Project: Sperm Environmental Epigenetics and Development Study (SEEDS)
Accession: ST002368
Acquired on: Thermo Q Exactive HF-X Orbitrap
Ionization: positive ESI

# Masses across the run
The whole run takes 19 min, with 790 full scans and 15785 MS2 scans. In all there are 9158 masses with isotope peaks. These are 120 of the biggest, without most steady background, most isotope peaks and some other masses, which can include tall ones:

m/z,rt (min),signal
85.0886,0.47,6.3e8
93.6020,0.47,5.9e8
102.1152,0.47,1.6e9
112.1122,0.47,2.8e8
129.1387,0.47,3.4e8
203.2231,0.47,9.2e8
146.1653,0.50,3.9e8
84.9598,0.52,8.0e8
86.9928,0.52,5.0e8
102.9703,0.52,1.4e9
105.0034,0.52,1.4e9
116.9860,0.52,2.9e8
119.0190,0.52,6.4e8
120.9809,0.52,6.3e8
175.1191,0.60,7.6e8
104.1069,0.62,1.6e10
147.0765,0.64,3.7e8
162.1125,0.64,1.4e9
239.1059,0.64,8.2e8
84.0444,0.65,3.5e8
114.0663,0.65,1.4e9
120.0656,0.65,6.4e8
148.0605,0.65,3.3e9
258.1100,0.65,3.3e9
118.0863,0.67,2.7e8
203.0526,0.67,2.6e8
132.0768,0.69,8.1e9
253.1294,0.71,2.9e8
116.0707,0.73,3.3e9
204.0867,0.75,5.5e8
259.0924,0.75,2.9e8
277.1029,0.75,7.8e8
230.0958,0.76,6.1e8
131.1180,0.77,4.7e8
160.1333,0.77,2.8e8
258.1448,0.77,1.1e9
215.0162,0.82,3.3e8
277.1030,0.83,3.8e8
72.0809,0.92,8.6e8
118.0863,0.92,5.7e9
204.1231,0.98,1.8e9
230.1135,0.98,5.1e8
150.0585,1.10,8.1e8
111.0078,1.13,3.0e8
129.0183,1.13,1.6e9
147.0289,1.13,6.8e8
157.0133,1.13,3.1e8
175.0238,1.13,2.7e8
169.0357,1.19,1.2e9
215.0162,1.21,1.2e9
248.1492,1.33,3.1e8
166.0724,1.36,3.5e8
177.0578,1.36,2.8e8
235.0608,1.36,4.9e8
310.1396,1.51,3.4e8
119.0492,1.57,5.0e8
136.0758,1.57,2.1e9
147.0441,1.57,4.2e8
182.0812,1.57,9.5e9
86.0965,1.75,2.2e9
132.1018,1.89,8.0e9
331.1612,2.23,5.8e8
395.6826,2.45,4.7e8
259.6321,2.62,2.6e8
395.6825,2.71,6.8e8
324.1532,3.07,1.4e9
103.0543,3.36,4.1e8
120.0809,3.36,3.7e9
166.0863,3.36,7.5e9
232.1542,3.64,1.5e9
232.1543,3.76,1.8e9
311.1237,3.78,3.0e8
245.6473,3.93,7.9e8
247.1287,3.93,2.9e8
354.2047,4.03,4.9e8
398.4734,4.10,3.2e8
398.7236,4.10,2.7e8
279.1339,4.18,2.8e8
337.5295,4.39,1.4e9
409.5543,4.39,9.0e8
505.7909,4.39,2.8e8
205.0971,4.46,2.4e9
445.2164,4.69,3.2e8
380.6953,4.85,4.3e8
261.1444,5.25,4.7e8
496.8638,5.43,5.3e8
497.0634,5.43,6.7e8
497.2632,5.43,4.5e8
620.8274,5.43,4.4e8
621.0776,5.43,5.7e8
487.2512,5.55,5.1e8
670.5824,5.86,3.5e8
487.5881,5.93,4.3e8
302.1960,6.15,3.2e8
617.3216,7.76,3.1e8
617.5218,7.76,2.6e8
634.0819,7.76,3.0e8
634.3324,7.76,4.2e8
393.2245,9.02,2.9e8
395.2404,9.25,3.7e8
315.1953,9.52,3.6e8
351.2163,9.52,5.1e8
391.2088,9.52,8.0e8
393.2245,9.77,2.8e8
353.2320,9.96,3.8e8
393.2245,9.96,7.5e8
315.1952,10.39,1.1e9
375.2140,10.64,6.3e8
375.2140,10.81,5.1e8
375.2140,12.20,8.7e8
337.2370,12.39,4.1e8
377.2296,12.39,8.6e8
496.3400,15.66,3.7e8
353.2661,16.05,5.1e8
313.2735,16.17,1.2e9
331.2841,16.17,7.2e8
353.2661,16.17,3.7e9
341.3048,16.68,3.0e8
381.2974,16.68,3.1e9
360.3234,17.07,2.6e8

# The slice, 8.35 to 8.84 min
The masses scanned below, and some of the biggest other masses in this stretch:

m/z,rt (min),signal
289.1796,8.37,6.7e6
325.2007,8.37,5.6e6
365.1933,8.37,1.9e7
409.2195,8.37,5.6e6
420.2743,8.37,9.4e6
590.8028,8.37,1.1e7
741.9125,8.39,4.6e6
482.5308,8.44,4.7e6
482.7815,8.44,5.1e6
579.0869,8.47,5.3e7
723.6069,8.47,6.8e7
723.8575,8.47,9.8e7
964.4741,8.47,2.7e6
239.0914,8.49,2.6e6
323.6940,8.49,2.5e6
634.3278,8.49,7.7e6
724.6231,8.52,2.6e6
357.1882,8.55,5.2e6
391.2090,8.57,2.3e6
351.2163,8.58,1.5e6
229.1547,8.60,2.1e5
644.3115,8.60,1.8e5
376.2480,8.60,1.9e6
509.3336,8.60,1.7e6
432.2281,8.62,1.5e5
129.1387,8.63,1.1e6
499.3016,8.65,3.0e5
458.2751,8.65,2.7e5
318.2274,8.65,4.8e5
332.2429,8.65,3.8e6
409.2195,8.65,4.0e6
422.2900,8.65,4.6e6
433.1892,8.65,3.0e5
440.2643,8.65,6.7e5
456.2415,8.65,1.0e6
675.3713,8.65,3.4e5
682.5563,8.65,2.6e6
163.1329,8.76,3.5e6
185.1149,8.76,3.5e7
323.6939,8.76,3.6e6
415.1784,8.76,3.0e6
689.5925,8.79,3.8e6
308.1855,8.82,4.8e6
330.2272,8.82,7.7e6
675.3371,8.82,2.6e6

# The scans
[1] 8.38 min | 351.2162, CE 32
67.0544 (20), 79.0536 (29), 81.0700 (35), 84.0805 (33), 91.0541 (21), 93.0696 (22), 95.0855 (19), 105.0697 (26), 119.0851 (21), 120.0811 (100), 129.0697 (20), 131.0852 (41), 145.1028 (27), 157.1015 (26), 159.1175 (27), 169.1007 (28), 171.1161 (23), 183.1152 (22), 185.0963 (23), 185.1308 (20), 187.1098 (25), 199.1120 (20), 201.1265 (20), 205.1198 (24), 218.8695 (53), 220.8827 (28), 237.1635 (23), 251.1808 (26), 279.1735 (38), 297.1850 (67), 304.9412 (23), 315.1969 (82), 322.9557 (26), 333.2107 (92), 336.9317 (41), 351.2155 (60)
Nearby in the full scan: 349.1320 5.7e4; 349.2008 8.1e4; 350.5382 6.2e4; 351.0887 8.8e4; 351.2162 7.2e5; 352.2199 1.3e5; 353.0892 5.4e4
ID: Neutral losses: 3 H2O to 297.1850. Fragments with one fitting formula: 159.1175 C12H15+, 157.1015 C12H13+, 131.0852 C10H11+, 129.0697 C10H9+, 120.0811 C8H10N+, 119.0851 C9H11+, 105.0697 C8H9+, 95.0855 C7H11+, 93.0696 C7H9+, 91.0541 C7H7+, 84.0805 C5H10N+, 81.0700 C6H9+, 67.0544 C5H7+. Commonly read as 120.0811 (phenylalanine immonium), 91.0541 (benzyl or tropylium), 84.0805 (lysine or pipecolate immonium), though other structures fit.

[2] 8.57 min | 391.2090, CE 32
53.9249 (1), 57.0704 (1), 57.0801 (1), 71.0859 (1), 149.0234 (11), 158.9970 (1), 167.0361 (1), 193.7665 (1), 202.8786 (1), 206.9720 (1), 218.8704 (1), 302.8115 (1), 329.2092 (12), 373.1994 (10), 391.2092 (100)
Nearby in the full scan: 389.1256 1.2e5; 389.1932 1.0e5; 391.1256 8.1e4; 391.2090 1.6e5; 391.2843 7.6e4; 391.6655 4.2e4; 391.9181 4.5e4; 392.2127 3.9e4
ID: Likely formula C20H32O6 ([M+Na]+, ion C20H32NaO6+).
Annotated peaks: m/z 57.0704 C4H9+; m/z 71.0859 C5H11+; m/z 149.0234 C8H5O3+; m/z 329.2092 C19H30NaO3+; m/z 373.1994 C20H30NaO5+; m/z 391.2092 C20H32NaO6+ (precursor)

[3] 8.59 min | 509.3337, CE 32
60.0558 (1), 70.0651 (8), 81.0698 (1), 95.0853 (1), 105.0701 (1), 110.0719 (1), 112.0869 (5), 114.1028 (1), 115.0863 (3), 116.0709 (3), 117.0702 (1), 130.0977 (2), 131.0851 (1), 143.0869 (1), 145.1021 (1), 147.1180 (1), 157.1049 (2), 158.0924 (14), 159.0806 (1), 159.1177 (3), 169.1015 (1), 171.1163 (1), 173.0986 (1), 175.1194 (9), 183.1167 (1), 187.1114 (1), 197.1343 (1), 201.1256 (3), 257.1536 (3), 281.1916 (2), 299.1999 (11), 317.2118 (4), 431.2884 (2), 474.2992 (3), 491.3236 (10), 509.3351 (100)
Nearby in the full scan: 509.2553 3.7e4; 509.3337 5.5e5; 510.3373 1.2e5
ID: Likely formula C26H44N4O6 ([M+H]+, ion C26H45N4O6+).
Annotated peaks: m/z 70.0651 C4H8N+; m/z 81.0698 C6H9+; m/z 95.0853 C7H11+; m/z 105.0701 C8H9+; m/z 110.0719 C5H8N3+; m/z 112.0869 C5H10N3+; m/z 114.1028 C5H12N3+; m/z 115.0863 C5H11N2O+; m/z 116.0709 C5H10NO2+; m/z 117.0702 C9H9+; m/z 130.0977 C5H12N3O+; m/z 131.0851 C10H11+; m/z 145.1021 C11H13+; m/z 158.0924 C6H12N3O2+; m/z 159.0806 C11H11O+; m/z 159.1177 C12H15+; m/z 169.1015 C13H13+; m/z 171.1163 C13H15+; m/z 175.1194 C6H15N4O2+; m/z 183.1167 C14H15+; m/z 187.1114 C13H15O+; m/z 201.1256 C12H15N3+•; m/z 257.1536 C17H21O2+; m/z 299.1999 C20H27O2+; m/z 317.2118 C20H29O3+; m/z 431.2884 C20H39N4O6+; m/z 491.3236 C26H43N4O5+; m/z 509.3351 C26H45N4O6+ (precursor)

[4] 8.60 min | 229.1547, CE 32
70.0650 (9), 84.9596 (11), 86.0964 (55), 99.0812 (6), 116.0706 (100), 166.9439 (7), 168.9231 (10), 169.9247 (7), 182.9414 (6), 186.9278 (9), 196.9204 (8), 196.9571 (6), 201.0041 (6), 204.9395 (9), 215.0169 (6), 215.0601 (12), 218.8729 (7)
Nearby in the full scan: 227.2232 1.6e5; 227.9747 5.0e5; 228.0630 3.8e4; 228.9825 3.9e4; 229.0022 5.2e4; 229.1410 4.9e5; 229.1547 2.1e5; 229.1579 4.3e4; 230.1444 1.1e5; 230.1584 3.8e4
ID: Composition C11H21N2O3+; not identified further. Likely class: Carboxylic acids and derivatives. This scan alone may not settle the call. The spectrum may be mixed.
Annotated peaks: m/z 70.0650 C4H8N+; m/z 86.0964 C5H12N+; m/z 99.0812 C6H11O+; m/z 116.0706 C5H10NO2+
Structure candidates for C11H20N2O3 [M+H]+, most likely first: H-Ile-Pro-OH, CCC(C)C(N)C(=O)N1CCCC1C(=O)O (15%); Leucylproline, CC(C)CC(N)C(=O)N1CCCC1C(=O)O (8%); not listed (77%)

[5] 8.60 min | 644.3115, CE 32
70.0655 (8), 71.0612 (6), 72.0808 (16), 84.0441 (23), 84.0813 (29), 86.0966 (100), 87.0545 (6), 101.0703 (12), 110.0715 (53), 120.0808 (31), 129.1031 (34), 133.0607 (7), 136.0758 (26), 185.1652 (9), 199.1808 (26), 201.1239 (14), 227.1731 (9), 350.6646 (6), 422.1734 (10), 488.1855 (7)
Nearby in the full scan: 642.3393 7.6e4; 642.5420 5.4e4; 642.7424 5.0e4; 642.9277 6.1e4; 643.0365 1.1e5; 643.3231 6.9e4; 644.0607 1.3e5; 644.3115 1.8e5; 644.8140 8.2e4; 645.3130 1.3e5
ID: Fragments with one fitting formula: 136.0758 C8H10NO+, 120.0808 C8H10N+, 110.0715 C5H8N3+, 86.0966 C5H12N+, 84.0813 C5H10N+, 84.0441 C4H6NO+, 72.0808 C4H10N+, 70.0655 C4H8N+. Commonly read as 136.0758 (tyrosine immonium), 120.0808 (phenylalanine immonium), 110.0715 (histidine immonium), though other structures fit. The spectrum may be mixed.

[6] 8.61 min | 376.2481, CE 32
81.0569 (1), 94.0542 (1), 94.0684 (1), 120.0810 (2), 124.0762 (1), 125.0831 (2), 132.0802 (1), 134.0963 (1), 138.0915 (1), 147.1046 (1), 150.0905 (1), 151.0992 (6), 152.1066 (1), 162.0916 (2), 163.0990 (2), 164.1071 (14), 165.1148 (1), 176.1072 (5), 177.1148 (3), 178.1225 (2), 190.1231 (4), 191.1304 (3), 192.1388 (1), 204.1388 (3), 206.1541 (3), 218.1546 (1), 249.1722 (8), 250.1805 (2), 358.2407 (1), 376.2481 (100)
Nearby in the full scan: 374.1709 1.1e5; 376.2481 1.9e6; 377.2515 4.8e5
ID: Likely formula C22H33NO4 ([M+H]+, ion C22H34NO4+).
Annotated peaks: m/z 120.0810 C8H10N+; m/z 124.0762 C7H10NO+; m/z 134.0963 C9H12N+; m/z 138.0915 C8H12NO+; m/z 150.0905 C9H12NO+; m/z 151.0992 C9H13NO+•; m/z 162.0916 C10H12NO+; m/z 163.0990 C10H13NO+•; m/z 164.1071 C10H14NO+; m/z 176.1072 C11H14NO+; m/z 178.1225 C11H16NO+; m/z 190.1231 C12H16NO+; m/z 191.1304 C12H17NO+•; m/z 192.1388 C12H18NO+; m/z 204.1388 C13H18NO+; m/z 206.1541 C13H20NO+; m/z 218.1546 C14H20NO+; m/z 249.1722 C15H23NO2+•; m/z 250.1805 C15H24NO2+; m/z 376.2481 C22H34NO4+ (precursor)

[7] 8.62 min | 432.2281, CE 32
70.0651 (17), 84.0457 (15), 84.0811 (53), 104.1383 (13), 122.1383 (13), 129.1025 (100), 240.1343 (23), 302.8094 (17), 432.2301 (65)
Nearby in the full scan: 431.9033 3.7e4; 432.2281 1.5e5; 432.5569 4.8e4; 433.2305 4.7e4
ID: Ranked ion formulas (unconfirmed): C26H30N3O3+, score 0.72. Top candidate: [M+H]+ of C26H29N3O3. Under C26H30N3O3+: fragment formulas: 240.1343 C11H18N3O3+, 129.1025 C6H13N2O+, 84.0811 C5H10N+, 70.0651 C4H8N+.

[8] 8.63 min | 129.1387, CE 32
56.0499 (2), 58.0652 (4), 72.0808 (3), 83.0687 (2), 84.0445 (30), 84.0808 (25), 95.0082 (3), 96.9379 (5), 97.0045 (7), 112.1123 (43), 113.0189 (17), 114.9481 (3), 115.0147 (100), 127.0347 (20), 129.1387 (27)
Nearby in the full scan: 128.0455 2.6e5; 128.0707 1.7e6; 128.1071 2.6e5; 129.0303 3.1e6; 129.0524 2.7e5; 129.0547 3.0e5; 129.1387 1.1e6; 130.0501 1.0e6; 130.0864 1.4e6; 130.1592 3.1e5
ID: Composition C7H17N2+; not identified further. Possibly formed in the source. Some main peaks are unassigned, so the spectrum may be mixed. The spectrum may be mixed.

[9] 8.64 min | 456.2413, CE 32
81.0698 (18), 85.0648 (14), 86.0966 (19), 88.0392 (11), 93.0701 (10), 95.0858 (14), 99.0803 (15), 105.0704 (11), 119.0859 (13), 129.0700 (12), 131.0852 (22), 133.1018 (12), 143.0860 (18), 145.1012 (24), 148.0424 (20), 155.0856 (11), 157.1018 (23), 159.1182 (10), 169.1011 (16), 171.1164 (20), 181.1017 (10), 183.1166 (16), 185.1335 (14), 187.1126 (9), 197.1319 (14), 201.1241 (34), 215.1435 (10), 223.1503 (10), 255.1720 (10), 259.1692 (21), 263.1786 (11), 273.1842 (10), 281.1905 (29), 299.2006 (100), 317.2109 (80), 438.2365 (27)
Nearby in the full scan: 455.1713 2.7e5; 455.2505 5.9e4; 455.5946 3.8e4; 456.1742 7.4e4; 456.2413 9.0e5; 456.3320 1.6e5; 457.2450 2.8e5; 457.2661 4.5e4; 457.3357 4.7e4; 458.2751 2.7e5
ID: Composition C23H38NO6S+; not identified further.
Annotated peaks: m/z 81.0698 C6H9+; m/z 85.0648 C5H9O+; m/z 86.0966 C5H12N+; m/z 88.0392 C3H6NO2+; m/z 93.0701 C7H9+; m/z 95.0858 C7H11+; m/z 99.0803 C6H11O+; m/z 105.0704 C8H9+; m/z 119.0859 C9H11+; m/z 129.0700 C10H9+; m/z 131.0852 C10H11+; m/z 133.1018 C10H13+; m/z 143.0860 C11H11+; m/z 145.1012 C11H13+; m/z 148.0424 C5H10NO2S+; m/z 155.0856 C12H11+; m/z 157.1018 C12H13+; m/z 169.1011 C13H13+; m/z 171.1164 C13H15+; m/z 181.1017 C14H13+; m/z 183.1166 C14H15+; m/z 185.1335 C14H17+; m/z 187.1126 C13H15O+; m/z 197.1319 C15H17+; m/z 215.1435 C15H19O+; m/z 259.1692 C17H23O2+; m/z 273.1842 C18H25O2+; m/z 281.1905 C20H25O+; m/z 299.2006 C20H27O2+; m/z 317.2109 C20H29O3+

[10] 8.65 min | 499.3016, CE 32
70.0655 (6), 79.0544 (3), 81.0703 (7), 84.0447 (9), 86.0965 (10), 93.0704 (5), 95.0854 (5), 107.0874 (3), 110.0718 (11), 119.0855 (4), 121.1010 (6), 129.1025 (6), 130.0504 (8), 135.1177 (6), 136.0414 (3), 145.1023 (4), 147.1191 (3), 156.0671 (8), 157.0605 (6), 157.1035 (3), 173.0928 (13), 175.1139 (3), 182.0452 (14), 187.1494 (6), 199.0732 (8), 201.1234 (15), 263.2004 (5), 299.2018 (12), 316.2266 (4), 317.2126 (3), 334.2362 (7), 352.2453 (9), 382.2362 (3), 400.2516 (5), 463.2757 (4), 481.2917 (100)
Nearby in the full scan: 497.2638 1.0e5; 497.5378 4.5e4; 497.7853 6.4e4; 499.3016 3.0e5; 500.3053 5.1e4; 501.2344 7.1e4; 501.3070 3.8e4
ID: Likely formula C25H42N2O8 ([M+H]+, ion C25H43N2O8+).
Annotated peaks: m/z 70.0655 C4H8N+; m/z 81.0703 C6H9+; m/z 84.0447 C4H6NO+; m/z 86.0965 C5H12N+; m/z 93.0704 C7H9+; m/z 95.0854 C7H11+; m/z 121.1010 C9H13+; m/z 129.1025 C6H13N2O+; m/z 130.0504 C5H8NO3+; m/z 135.1177 C10H15+; m/z 157.0605 C6H9N2O3+; m/z 173.0928 C7H13N2O3+; m/z 182.0452 C8H8NO4+; m/z 201.1234 C9H17N2O3+; m/z 263.2004 C17H27O2+; m/z 316.2266 C20H30NO2+; m/z 481.2917 C25H41N2O7+

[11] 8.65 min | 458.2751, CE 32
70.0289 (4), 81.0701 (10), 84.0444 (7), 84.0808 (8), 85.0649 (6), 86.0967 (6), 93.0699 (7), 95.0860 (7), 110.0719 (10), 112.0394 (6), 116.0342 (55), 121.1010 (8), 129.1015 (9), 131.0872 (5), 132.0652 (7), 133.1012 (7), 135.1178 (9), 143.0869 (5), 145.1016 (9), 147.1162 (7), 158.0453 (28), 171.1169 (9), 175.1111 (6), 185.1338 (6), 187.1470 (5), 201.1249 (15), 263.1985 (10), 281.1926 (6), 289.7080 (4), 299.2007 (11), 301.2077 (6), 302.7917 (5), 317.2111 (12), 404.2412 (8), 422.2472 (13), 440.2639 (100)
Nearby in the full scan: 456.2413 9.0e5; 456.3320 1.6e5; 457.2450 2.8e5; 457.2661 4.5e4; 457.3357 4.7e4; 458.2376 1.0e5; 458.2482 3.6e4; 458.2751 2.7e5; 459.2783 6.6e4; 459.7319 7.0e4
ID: Tentative composition C23H40NO8+.
Annotated peaks: m/z 70.0289 C3H4NO+; m/z 81.0701 C6H9+; m/z 84.0444 C4H6NO+; m/z 84.0808 C5H10N+; m/z 85.0649 C5H9O+; m/z 86.0967 C5H12N+; m/z 93.0699 C7H9+; m/z 95.0860 C7H11+; m/z 112.0394 C5H6NO2+; m/z 116.0342 C4H6NO3+; m/z 121.1010 C9H13+; m/z 132.0652 C5H10NO3+; m/z 133.1012 C10H13+; m/z 135.1178 C10H15+; m/z 145.1016 C11H13+; m/z 147.1162 C11H15+; m/z 158.0453 C6H8NO4+; m/z 171.1169 C13H15+; m/z 175.1111 C12H15O+; m/z 299.2007 C20H27O2+; m/z 317.2111 C20H29O3+; m/z 440.2639 C23H38NO7+

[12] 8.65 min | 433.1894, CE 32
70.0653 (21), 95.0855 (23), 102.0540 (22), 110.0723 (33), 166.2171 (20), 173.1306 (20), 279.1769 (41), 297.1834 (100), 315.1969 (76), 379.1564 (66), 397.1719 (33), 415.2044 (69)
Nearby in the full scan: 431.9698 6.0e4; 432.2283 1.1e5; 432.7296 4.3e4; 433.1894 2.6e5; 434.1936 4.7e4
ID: Fragments with one fitting formula: 95.0855 C7H11+, 70.0653 C4H8N+. Commonly read as 70.0653 (proline immonium), though other structures fit.

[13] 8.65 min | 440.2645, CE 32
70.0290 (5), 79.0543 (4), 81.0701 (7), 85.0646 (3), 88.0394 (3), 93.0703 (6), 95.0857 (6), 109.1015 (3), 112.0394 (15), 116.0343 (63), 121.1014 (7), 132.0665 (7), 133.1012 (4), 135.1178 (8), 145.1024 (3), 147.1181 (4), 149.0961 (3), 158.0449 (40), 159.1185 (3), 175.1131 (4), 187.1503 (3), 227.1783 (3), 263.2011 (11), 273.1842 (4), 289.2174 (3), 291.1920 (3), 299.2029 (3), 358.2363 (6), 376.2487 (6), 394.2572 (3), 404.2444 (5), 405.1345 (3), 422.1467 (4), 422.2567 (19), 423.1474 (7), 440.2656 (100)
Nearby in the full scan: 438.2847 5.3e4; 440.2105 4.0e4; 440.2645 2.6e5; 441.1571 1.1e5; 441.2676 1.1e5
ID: Tentative composition C23H38NO7+.
Annotated peaks: m/z 70.0290 C3H4NO+; m/z 79.0543 C6H7+; m/z 81.0701 C6H9+; m/z 85.0646 C5H9O+; m/z 88.0394 C3H6NO2+; m/z 93.0703 C7H9+; m/z 95.0857 C7H11+; m/z 109.1015 C8H13+; m/z 112.0394 C5H6NO2+; m/z 116.0343 C4H6NO3+; m/z 121.1014 C9H13+; m/z 132.0665 C5H10NO3+; m/z 133.1012 C10H13+; m/z 135.1178 C10H15+; m/z 149.0961 C10H13O+; m/z 158.0449 C6H8NO4+; m/z 263.2011 C17H27O2+; m/z 273.1842 C18H25O2+; m/z 289.2174 C19H29O2+; m/z 376.2487 C22H34NO4+; m/z 404.2444 C23H34NO5+; m/z 440.2656 C23H38NO7+ (precursor)

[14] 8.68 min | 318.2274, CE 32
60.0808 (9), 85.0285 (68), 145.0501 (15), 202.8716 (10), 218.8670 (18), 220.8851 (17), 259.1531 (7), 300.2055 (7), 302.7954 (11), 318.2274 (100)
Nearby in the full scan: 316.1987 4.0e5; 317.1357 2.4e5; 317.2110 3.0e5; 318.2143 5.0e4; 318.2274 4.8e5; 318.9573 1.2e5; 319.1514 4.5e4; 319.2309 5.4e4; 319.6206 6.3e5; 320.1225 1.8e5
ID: acylcarnitine; CAR 9:0;O; C16H31NO5; [M+H]+. The places of the oxygens and of any double bond are not determined.
Annotated peaks: m/z 60.0808 C3H10N+; m/z 85.0285 C4H5O2+; m/z 145.0501 C6H9O4+; m/z 318.2274 C16H32NO5+ (precursor)

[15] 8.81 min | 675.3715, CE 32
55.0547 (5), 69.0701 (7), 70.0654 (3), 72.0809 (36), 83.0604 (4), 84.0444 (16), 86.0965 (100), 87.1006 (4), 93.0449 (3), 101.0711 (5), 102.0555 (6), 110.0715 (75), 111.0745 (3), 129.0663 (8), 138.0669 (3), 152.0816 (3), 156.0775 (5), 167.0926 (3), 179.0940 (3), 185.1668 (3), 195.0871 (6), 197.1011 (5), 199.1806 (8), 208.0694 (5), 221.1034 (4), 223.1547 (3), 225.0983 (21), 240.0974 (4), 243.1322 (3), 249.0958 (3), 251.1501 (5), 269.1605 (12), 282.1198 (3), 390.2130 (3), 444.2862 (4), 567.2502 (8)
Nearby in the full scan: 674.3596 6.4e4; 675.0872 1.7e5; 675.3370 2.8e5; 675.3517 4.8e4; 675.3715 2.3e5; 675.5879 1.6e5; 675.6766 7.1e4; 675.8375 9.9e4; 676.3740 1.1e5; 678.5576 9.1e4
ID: Fragments with one fitting formula: 129.0663 C5H9N2O2+, 110.0715 C5H8N3+, 102.0555 C4H8NO2+, 101.0711 C4H9N2O+, 86.0965 C5H12N+, 84.0444 C4H6NO+, 72.0809 C4H10N+, 69.0701 C5H9+. Commonly read as 110.0715 (histidine immonium), 86.0965 (leucine or isoleucine immonium), 84.0444 (glutamate or glutamine fragment), though other structures fit. The spectrum may be mixed.

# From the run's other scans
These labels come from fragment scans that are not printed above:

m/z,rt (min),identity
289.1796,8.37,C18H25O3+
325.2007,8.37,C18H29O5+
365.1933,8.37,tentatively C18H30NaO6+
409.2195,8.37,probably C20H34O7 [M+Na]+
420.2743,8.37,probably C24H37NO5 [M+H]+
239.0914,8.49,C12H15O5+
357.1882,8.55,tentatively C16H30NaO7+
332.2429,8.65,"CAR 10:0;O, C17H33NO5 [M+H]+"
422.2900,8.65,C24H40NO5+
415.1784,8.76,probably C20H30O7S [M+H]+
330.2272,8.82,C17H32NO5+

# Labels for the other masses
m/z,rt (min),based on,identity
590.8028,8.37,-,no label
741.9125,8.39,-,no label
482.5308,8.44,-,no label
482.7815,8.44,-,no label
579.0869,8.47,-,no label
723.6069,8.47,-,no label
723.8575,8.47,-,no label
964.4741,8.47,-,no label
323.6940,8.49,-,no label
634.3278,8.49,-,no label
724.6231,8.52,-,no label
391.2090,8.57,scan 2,probably C20H32O6 [M+Na]+
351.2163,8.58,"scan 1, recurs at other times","no label (perhaps background, or a peak's tail)"
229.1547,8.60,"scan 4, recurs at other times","probably C11H21N2O3+ (the spectrum may be mixed) (perhaps background, or a peak's tail)"
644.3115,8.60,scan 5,no label
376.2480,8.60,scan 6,probably C22H33NO4 [M+H]+
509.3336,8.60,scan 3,probably C26H44N4O6 [M+H]+
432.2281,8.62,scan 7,no label
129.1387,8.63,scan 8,probably C7H17N2+ (the spectrum may be mixed)
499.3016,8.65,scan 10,probably C25H42N2O8 [M+H]+
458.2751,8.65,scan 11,tentatively C23H40NO8+
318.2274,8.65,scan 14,"CAR 9:0;O, C16H31NO5 [M+H]+"
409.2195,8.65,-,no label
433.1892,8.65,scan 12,no label
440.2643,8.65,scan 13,tentatively C23H38NO7+
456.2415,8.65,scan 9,C23H38NO6S+
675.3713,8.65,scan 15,no label
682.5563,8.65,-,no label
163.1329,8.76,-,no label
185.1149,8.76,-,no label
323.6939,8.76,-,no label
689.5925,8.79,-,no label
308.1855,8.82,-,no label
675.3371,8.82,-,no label